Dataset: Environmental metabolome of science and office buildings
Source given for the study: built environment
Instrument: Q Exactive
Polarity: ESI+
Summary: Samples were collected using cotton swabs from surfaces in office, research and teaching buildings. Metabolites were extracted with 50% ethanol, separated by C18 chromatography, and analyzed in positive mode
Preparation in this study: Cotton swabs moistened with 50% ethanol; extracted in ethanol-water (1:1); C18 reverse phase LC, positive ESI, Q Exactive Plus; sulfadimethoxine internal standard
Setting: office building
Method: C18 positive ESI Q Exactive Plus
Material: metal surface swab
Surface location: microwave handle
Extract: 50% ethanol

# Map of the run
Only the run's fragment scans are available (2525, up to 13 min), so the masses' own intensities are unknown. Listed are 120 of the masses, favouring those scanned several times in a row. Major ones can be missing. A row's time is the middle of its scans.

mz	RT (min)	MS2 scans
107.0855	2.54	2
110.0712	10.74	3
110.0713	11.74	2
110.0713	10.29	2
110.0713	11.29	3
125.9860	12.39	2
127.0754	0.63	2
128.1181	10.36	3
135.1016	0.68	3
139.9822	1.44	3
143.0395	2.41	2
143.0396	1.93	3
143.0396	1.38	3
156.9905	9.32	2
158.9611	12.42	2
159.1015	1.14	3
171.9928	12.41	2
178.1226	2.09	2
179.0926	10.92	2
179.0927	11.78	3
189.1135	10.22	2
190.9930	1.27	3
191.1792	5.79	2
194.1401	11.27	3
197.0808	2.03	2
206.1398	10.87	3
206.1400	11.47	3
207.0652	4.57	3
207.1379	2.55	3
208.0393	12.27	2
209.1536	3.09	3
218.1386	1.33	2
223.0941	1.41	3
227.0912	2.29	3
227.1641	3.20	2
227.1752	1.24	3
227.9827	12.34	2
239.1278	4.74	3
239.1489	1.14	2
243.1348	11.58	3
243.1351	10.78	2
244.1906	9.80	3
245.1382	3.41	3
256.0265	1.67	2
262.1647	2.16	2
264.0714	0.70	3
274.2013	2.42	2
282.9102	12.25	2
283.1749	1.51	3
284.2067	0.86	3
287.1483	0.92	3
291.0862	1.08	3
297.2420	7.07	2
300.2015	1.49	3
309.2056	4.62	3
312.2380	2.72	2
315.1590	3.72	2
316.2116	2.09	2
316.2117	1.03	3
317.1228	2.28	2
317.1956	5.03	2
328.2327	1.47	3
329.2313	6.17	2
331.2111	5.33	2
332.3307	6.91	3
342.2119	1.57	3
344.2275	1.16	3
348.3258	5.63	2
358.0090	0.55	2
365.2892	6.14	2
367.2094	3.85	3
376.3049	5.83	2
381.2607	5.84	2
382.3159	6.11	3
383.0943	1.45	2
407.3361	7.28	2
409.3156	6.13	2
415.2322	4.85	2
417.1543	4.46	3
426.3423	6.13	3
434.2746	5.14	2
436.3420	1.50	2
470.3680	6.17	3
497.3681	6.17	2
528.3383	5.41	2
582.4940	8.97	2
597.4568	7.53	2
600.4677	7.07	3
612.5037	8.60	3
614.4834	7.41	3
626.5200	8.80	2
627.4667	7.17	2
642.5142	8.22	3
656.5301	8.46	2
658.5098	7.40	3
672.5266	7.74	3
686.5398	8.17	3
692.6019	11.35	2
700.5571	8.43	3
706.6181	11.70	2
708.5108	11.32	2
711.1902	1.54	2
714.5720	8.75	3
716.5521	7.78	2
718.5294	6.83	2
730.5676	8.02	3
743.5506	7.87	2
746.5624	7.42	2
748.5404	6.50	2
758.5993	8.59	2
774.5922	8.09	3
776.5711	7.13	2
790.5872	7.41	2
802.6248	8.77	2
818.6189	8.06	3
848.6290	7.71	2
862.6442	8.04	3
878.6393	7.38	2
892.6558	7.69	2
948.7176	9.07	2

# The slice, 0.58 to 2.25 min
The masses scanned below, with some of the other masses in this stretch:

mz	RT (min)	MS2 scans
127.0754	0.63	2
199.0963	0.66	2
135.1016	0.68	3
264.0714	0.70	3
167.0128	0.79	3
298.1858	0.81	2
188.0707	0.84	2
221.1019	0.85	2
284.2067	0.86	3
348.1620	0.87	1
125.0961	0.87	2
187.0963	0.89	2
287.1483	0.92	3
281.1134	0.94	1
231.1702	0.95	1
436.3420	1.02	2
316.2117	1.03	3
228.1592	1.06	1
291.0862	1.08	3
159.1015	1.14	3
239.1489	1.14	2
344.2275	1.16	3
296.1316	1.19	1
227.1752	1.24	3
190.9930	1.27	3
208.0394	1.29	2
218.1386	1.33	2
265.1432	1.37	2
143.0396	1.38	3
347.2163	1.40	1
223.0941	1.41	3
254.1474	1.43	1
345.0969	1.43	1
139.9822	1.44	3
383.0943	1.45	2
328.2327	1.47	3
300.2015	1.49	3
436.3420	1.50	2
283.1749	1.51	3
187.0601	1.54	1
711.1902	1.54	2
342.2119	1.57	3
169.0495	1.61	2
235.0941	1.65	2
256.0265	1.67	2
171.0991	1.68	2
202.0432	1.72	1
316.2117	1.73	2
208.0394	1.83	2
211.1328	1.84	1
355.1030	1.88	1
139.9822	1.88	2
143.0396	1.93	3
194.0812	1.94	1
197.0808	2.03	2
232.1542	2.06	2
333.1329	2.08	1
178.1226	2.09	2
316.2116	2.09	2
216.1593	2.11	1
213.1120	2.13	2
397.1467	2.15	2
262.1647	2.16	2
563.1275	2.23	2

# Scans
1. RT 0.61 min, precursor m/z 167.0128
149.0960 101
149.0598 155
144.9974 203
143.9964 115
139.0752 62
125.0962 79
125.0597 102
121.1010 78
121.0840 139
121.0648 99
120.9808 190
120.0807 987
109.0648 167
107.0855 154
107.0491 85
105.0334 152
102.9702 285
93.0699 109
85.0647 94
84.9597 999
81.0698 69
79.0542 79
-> Likely inorganic or metal-containing ion. A better scan would help confirm this.

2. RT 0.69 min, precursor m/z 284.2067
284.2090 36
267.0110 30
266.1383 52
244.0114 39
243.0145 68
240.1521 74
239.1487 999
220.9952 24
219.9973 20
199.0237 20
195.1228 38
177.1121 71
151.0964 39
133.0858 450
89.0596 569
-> Tentatively 3,6,9,12,15-Pentaoxaheptadecan-1-ol, CCOCCOCCOCCOCCOCCO (C12H26O6, [M+NH4]+). Likely class: Organooxygen compounds.
Candidates for C12H26O6 [M+NH4]+, with the chance of each:
- 3,6,9,12,15-Pentaoxaheptadecan-1-ol, CCOCCOCCOCCOCCOCCO 54%
- not listed 46%
Peak assignments:
- 89.0596 C4H9O2+
- 133.0858 C6H13O3+
- 239.1487 C10H23O6+ loss of C2H7N
- 284.2090 C12H30NO6+ (precursor)

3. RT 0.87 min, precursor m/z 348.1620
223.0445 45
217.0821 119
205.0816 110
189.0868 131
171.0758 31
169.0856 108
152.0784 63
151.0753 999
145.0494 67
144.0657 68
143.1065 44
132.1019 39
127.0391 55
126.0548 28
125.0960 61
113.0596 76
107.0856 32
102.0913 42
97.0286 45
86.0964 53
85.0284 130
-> By mass alone: 151.0753 C9H11O2+, 145.0494 C6H9O4+, 144.0657 C6H10NO3+, 127.0391 C6H7O3+, 125.0960 C8H13O+, 113.0596 C6H9O2+, 86.0964 C5H12N+, 85.0284 C4H5O2+.

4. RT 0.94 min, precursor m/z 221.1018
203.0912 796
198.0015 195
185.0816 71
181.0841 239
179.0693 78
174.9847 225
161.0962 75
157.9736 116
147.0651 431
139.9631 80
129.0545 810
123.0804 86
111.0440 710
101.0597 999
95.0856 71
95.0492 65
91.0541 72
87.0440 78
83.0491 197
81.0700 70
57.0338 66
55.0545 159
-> Likely formula C9H16O6 ([M+H]+, ion C9H17O6+).
Candidates for C9H16O6 [M+H]+, with the chance of each:
- 6-(2,3-dihydroxypropoxy)-6-oxohexanoic acid, O=C(O)CCCCC(=O)OCC(O)CO 16%
- 6-(1,3-dihydroxypropan-2-yloxy)-6-oxohexanoic acid, O=C(O)CCCCC(=O)OC(CO)CO 4%
- not listed 80%
Peak assignments:
- 55.0545 C4H7+
- 57.0338 C3H5O+
- 81.0700 C6H9+
- 83.0491 C5H7O+
- 87.0440 C4H7O2+
- 91.0541 C7H7+
- 95.0492 C6H7O+
- 95.0856 C7H11+
- 101.0597 C5H9O2+
- 111.0440 C6H7O2+
- 123.0804 C8H11O+
- 129.0545 C6H9O3+ loss of C3H8O3
- 147.0651 C6H11O4+ loss of C3H6O2
- 185.0816 C9H13O4+ loss of 2 H2O
- 203.0912 C9H15O5+ loss of H2O

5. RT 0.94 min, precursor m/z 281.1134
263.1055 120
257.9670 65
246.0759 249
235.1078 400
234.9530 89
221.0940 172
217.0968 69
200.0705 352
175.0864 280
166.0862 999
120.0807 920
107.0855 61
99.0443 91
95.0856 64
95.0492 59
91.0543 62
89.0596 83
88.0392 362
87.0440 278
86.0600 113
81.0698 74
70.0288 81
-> [M+H]+ of C13H16N2O5. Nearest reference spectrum Asp-Phe, NC(CC(=O)O)C(=O)NC(Cc1ccccc1)C(=O)O; the fit is partial, so an isomer is as likely.
Peak assignments:
- 70.0288 C3H4NO+
- 88.0392 C3H6NO2+
- 91.0543 C7H7+
- 120.0807 C8H10N+
- 166.0862 C9H12NO2+
- 175.0864 C10H11N2O+
- 200.0705 C12H10NO2+
- 217.0968 C12H13N2O2+ loss of CH2O2 + H2O
- 235.1078 C12H15N2O3+ loss of CH2O2
- 246.0759 C13H12NO4+ loss of H2O + NH3

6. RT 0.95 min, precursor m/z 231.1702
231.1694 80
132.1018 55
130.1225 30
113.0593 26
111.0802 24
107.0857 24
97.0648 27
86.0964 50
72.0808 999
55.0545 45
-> Likely formula C11H22N2O3 ([M+H]+, ion C11H23N2O3+).
Candidates for C11H22N2O3 [M+H]+, with the chance of each:
- Valylleucine, CC(C)CC(NC(=O)C(N)C(C)C)C(=O)O 8%
- ValylIsoleucine, CCC(C)C(NC(=O)C(N)C(C)C)C(=O)O 5%
- not listed 87%
Peak assignments:
- 55.0545 C4H7+
- 72.0808 C4H10N+
- 86.0964 C5H12N+
- 132.1018 C6H14NO2+ loss of C5H9NO
- 231.1694 C11H23N2O3+ (precursor)

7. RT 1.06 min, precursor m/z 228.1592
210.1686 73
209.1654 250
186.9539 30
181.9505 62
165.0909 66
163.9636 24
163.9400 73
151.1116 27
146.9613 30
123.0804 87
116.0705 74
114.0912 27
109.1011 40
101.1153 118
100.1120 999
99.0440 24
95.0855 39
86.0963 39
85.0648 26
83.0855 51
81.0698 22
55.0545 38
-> Ion formula C12H22NO3+; adduct and structure open.
Peak assignments:
- 83.0855 C6H11+
- 100.1120 C6H14N+
- 116.0705 C5H10NO2+
- 123.0804 C8H11O+
- 165.0909 C10H13O2+

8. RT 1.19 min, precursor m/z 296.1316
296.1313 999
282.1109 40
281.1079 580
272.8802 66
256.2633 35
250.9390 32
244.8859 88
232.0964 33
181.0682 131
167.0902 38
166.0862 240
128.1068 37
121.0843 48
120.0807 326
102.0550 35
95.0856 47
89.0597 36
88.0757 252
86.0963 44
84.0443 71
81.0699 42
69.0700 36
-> Formula candidates: C15H22NO3S+ 0.55. The first would be C15H21NO3S as [M+H]+. If C15H22NO3S+: peaks explained: 232.0964 C13H14NO3+, 181.0682 C10H13OS+, 166.0862 C9H12NO2+, 128.1068 C7H14NO+, 120.0807 C8H10N+, 102.0550 C4H8NO2+, 95.0856 C7H11+, 88.0757 C4H10NO+, 86.0963 C5H12N+, 84.0443 C4H6NO+, 81.0699 C6H9+, 69.0700 C5H9+.

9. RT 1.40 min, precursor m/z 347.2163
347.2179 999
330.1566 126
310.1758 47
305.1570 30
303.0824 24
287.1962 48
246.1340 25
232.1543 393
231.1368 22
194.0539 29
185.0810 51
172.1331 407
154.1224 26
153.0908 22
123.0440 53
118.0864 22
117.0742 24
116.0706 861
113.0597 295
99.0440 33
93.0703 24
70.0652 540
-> By mass alone: 172.1331 C9H18NO2+, 123.0440 C7H7O2+, 116.0706 C5H10NO2+, 113.0597 C6H9O2+, 70.0652 C4H8N+.

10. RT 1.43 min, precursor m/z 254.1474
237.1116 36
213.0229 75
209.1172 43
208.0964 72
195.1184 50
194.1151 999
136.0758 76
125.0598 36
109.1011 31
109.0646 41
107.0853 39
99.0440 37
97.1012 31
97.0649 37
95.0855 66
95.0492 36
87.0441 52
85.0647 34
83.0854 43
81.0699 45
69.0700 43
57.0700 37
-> By mass alone: 95.0855 C7H11+, 87.0441 C4H7O2+.

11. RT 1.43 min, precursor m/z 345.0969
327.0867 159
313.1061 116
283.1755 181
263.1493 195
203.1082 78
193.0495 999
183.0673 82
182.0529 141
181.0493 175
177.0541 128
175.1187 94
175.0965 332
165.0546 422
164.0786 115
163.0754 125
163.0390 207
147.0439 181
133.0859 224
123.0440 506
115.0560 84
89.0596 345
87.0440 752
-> Likely formula C18H16O7 ([M+H]+, ion C18H17O7+).
Peak assignments:
- 87.0440 C4H7O2+
- 89.0596 C4H9O2+
- 123.0440 C7H7O2+
- 147.0439 C9H7O2+
- 163.0390 C9H7O3+
- 163.0754 C10H11O2+
- 165.0546 C9H9O3+
- 177.0541 C10H9O3+
- 181.0493 C9H9O4+
- 193.0495 C10H9O4+
- 327.0867 C18H15O6+ loss of H2O

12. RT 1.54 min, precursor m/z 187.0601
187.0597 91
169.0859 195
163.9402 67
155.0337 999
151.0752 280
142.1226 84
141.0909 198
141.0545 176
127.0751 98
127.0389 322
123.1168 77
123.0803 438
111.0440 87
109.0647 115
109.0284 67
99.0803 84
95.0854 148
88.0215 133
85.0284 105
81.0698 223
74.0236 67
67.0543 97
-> Likely formula C8H10O5 ([M+H]+, ion C8H11O5+).
Candidates for C8H10O5 [M+H]+, with the chance of each:
- methyl 2-(3-methoxy-5-oxo-2H-furan-2-yl)acetate, COC(=O)CC1OC(=O)C=C1OC 18%
- not listed 82%
Peak assignments:
- 67.0543 C5H7+
- 81.0698 C6H9+
- 85.0284 C4H5O2+
- 99.0803 C6H11O+ loss of C2O4
- 109.0284 C6H5O2+ loss of C2H6O3
- 109.0647 C7H9O+ loss of CH2O4
- 111.0440 C6H7O2+ loss of C2H4O3
- 127.0389 C6H7O3+ loss of C2H4O2
- 141.0545 C7H9O3+ loss of CH2O2
- 155.0337 C7H7O4+ loss of CH4O
- 187.0597 C8H11O5+ (precursor)

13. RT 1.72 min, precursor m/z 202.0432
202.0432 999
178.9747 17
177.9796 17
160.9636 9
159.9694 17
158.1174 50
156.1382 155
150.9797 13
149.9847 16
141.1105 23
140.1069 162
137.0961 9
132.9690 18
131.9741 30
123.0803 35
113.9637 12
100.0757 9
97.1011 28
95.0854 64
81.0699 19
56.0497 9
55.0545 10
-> Unassigned.

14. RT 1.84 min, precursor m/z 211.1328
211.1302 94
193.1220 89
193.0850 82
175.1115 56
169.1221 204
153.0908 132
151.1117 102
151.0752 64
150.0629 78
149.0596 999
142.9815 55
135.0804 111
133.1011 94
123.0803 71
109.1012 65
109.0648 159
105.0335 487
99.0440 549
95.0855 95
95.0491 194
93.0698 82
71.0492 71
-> Ion formula C12H19O3+; adduct and structure open.
Peak assignments:
- 71.0492 C4H7O+
- 93.0698 C7H9+
- 95.0491 C6H7O+
- 95.0855 C7H11+
- 99.0440 C5H7O2+
- 105.0335 C7H5O+
- 109.0648 C7H9O+
- 109.1012 C8H13+
- 123.0803 C8H11O+ loss of C4H8O2
- 133.1011 C10H13+ loss of C2H6O3
- 135.0804 C9H11O+ loss of C3H8O2
- 149.0596 C9H9O2+
- 151.0752 C9H11O2+ loss of C3H8O
- 151.1117 C10H15O+ loss of C2H4O2
- 153.0908 C9H13O2+ loss of C3H6O
- 169.1221 C10H17O2+ loss of C2H2O
- 175.1115 C12H15O+ loss of 2 H2O
- 193.1220 C12H17O2+ loss of H2O
- 211.1302 C12H19O3+ (precursor)

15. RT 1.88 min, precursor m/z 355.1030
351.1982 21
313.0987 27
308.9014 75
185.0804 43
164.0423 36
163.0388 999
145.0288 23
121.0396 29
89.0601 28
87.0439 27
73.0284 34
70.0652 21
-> Likely Chlorogenic Acid, O=C(C=Cc1ccc(O)c(O)c1)OC1CC(O)(C(=O)O)CC(O)C1O (C16H18O9, [M+H]+).
Candidates for C16H18O9 [M+H]+, with the chance of each:
- Chlorogenic Acid, O=C(C=Cc1ccc(O)c(O)c1)OC1CC(O)(C(=O)O)CC(O)C1O 82%
- Cryptochlorogenic acid, O=C(C=Cc1ccc(O)c(O)c1)OC1C(O)CC(O)(C(=O)O)CC1O 4%
- not listed 14%
Peak assignments:
- 163.0388 C9H7O3+ caffeoyl acylium
- 185.0804 C9H13O4+

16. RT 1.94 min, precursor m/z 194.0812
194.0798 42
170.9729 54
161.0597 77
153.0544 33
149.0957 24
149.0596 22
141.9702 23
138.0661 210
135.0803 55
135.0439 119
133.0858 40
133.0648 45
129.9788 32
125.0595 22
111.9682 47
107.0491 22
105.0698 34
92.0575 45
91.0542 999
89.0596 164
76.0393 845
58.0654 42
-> Likely Phenylacetylglycine, O=C(O)CNC(=O)Cc1ccccc1 (C10H11NO3, [M+H]+). Likely class: Carboxylic acids and derivatives.
Candidates for C10H11NO3 [M+H]+, with the chance of each:
- Phenylacetylglycine, O=C(O)CNC(=O)Cc1ccccc1 88%
- not listed 12%
Peak assignments:
- 58.0654 C3H8N+
- 76.0393 C2H6NO2+
- 89.0596 C4H9O2+
- 91.0542 C7H7+ benzyl/tropylium
- 133.0648 C9H9O+ loss of CH3NO2
- 135.0439 C8H7O2+ loss of C2H5NO
- 135.0803 C9H11O+ loss of CHNO2
- 194.0798 C10H12NO3+ (precursor)

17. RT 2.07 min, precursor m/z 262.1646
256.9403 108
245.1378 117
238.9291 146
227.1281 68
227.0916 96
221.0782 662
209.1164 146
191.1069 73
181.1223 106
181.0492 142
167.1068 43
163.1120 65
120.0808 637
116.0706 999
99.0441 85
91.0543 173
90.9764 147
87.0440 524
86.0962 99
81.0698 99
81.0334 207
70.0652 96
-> Ion formula C12H24NO5+; adduct and structure open.
Peak assignments:
- 81.0334 C5H5O+
- 81.0698 C6H9+
- 87.0440 C4H7O2+
- 91.0543 C7H7+
- 99.0441 C5H7O2+
- 163.1120 C11H15O+
- 167.1068 C10H15O2+
- 181.1223 C11H17O2+
- 191.1069 C12H15O2+
- 209.1164 C12H17O3+ loss of 2 H2O + NH3
- 227.1281 C12H19O4+ loss of H2O + NH3
- 245.1378 C12H21O5+ loss of NH3

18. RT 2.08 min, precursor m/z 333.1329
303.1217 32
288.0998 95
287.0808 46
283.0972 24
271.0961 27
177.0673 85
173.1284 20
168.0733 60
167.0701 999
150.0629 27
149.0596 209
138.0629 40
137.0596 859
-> Ion formula C18H21O6+; adduct and structure open.
Peak assignments:
- 137.0596 C8H9O2+
- 149.0596 C9H9O2+
- 167.0701 C9H11O3+

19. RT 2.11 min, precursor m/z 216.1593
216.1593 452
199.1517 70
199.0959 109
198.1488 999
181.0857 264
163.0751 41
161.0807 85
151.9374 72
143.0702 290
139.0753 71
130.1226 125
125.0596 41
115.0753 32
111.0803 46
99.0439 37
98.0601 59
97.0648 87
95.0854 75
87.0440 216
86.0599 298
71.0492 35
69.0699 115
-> Likely formula C11H21NO3 ([M+H]+, ion C11H22NO3+).
Peak assignments:
- 69.0699 C5H9+
- 86.0599 C4H8NO+
- 87.0440 C4H7O2+
- 95.0854 C7H11+
- 97.0648 C6H9O+
- 98.0601 C5H8NO+
- 111.0803 C7H11O+
- 130.1226 C7H16NO+ loss of C4H6O2
- 139.0753 C8H11O2+
- 143.0702 C7H11O3+ loss of C4H11N
- 198.1488 C11H20NO2+ loss of H2O
- 216.1593 C11H22NO3+ (precursor)

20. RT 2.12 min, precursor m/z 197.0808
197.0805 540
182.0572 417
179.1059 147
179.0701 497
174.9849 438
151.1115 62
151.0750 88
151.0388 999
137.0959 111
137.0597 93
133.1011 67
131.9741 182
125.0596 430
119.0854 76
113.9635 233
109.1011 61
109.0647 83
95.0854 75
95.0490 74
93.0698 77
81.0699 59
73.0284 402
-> Likely formula C10H12O4 ([M+H]+, ion C10H13O4+). Likely class: Organooxygen compounds.
Candidates for C10H12O4 [M+H]+, with the chance of each:
- beta-Hydroxypropiovanillone, COc1cc(C(=O)CCO)ccc1O 20%
- not listed 80%
Peak assignments:
- 73.0284 C3H5O2+
- 81.0699 C6H9+
- 93.0698 C7H9+
- 95.0490 C6H7O+
- 95.0854 C7H11+
- 109.0647 C7H9O+ loss of C3H4O3
- 109.1011 C8H13+ loss of C2O4
- 119.0854 C9H11+ loss of CH2O4
- 125.0596 C7H9O2+ loss of C3H4O2
- 137.0597 C8H9O2+ loss of C2H4O2
- 151.0388 C8H7O3+ loss of C2H6O
- 151.0750 C9H11O2+ loss of CH2O2
- 179.0701 C10H11O3+ loss of H2O
- 182.0572 C9H10O4+•
- 197.0805 C10H13O4+ (precursor)

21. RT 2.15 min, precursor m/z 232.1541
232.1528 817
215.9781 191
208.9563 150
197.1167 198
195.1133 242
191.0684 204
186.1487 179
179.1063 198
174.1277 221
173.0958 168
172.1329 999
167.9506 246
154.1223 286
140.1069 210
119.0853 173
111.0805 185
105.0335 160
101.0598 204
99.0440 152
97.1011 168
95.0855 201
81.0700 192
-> Ion formula probably C11H22NO4+.
Peak assignments:
- 81.0700 C6H9+
- 95.0855 C7H11+
- 97.1011 C7H13+
- 99.0440 C5H7O2+
- 101.0598 C5H9O2+
- 105.0335 C7H5O+
- 111.0805 C7H11O+
- 119.0853 C9H11+
- 140.1069 C8H14NO+ loss of C3H8O3
- 154.1223 C9H16NO+ loss of C2H6O3
- 172.1329 C9H18NO2+ loss of C2H4O2
- 179.1063 C11H15O2+ loss of 2 H2O + NH3
- 186.1487 C10H20NO2+ loss of CH2O2
- 197.1167 C11H17O3+ loss of H2O + NH3
- 232.1528 C11H22NO4+ (precursor)

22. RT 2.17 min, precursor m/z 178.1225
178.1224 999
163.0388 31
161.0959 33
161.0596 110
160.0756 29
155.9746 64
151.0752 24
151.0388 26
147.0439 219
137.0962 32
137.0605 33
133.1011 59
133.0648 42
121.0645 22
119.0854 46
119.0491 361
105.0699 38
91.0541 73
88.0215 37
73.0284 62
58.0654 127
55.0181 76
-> Ion formula C11H16NO+; adduct and structure open.
Candidates for C11H16NO [M]+, with the chance of each:
- trimethyl(phenacyl)azanium, C[N+](C)(C)CC(=O)c1ccccc1 33%
- not listed 67%
Peak assignments:
- 55.0181 C3H3O+
- 58.0654 C3H8N+
- 91.0541 C7H7+ loss of C4H9NO
- 105.0699 C8H9+ loss of C3H7NO
- 119.0491 C8H7O+ loss of C3H9N
- 119.0854 C9H11+ loss of C2H5NO
- 121.0645 C8H9O+ loss of C3H7N
- 133.0648 C9H9O+ loss of C2H7N
- 133.1011 C10H13+ loss of CH3NO
- 137.0962 C9H13O+ loss of C2H3N
- 161.0959 C11H13O+ loss of NH3
- 178.1224 C11H16NO+ (precursor)

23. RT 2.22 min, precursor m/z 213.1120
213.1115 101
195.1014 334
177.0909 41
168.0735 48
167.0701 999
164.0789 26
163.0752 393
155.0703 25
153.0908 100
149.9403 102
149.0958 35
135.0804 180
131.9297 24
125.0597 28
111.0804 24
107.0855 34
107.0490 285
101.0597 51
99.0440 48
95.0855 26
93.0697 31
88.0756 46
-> Ion formula C11H17O4+; adduct and structure open. Likely class: Phenols.
Peak assignments:
- 99.0440 C5H7O2+
- 101.0597 C5H9O2+
- 107.0490 C7H7O+
- 135.0804 C9H11O+ loss of C2H6O3
- 153.0908 C9H13O2+ loss of C2H4O2
- 163.0752 C10H11O2+
- 167.0701 C9H11O3+ loss of C2H6O
- 177.0909 C11H13O2+ loss of 2 H2O
- 195.1014 C11H15O3+ loss of H2O
- 213.1115 C11H17O4+ (precursor)

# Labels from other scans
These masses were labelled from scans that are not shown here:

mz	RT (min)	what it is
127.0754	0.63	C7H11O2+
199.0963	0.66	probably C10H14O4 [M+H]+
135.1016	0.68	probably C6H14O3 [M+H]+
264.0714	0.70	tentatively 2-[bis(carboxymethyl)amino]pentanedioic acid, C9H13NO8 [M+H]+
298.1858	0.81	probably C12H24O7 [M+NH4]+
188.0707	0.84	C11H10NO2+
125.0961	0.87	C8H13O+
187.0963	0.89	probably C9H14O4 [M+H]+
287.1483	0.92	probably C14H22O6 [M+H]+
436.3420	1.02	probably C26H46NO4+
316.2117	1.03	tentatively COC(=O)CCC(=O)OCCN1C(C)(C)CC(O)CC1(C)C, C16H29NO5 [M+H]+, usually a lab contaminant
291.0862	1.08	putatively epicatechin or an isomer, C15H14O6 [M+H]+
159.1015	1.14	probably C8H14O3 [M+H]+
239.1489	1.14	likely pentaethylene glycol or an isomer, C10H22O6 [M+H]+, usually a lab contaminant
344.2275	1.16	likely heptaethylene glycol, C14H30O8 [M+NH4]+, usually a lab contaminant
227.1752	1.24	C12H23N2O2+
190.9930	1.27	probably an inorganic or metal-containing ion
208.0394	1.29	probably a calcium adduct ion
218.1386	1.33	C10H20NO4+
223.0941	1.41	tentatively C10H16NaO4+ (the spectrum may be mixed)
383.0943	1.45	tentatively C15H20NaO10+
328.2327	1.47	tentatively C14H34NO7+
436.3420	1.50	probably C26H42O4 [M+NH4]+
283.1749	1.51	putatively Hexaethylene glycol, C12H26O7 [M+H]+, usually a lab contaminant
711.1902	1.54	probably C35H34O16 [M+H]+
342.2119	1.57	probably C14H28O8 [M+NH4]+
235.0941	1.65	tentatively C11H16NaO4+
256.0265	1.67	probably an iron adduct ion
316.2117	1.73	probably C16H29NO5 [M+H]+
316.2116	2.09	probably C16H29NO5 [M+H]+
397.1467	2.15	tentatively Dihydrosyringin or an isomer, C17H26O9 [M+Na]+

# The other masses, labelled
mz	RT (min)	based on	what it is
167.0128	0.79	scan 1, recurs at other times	probably an inorganic or metal-containing ion (perhaps background, or a peak's tail)
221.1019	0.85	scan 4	probably C9H16O6 [M+H]+
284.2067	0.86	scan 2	tentatively 3,6,9,12,15-Pentaoxaheptadecan-1-ol, C12H26O6 [M+NH4]+, usually a lab contaminant
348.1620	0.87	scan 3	unknown
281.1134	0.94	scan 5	tentatively Asp-Phe or an isomer, C13H16N2O5 [M+H]+
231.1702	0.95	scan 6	probably C11H22N2O3 [M+H]+
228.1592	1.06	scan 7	C12H22NO3+
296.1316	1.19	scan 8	unknown
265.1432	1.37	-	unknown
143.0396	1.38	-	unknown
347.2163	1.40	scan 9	unknown
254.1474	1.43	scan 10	unknown
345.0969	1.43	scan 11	probably C18H16O7 [M+H]+
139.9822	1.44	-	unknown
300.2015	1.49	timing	probably [M+NH4]+ of the molecule that gives 283.1749 (putatively Hexaethylene glycol), usually a lab contaminant
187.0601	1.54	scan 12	probably C8H10O5 [M+H]+
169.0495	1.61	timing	probably [M+H-H2O]+ of the molecule that gives 187.0601 (C8H10O5)
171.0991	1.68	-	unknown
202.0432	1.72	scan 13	unknown
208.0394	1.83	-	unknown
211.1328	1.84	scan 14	C12H19O3+
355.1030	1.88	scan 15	likely Chlorogenic Acid, C16H18O9 [M+H]+
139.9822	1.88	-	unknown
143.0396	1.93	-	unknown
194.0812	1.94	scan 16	likely Phenylacetylglycine, C10H11NO3 [M+H]+
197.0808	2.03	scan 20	probably C10H12O4 [M+H]+
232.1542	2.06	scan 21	tentatively C11H22NO4+
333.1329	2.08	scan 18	C18H21O6+
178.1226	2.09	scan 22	C11H16NO+
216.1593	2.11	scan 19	probably C11H21NO3 [M+H]+
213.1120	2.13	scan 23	C11H17O4+
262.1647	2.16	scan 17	C12H24NO5+
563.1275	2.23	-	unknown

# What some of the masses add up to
- At 1.51 min, 2 masses probably come from one molecule, putatively Hexaethylene glycol (C12H26O7), usually a lab contaminant: 283.1749 [M+H]+ and 300.2015 [M+NH4]+.
- At 1.54 min, 2 masses probably come from one molecule, C8H10O5: 187.0601 [M+H]+ and 169.0495 [M+H-H2O]+.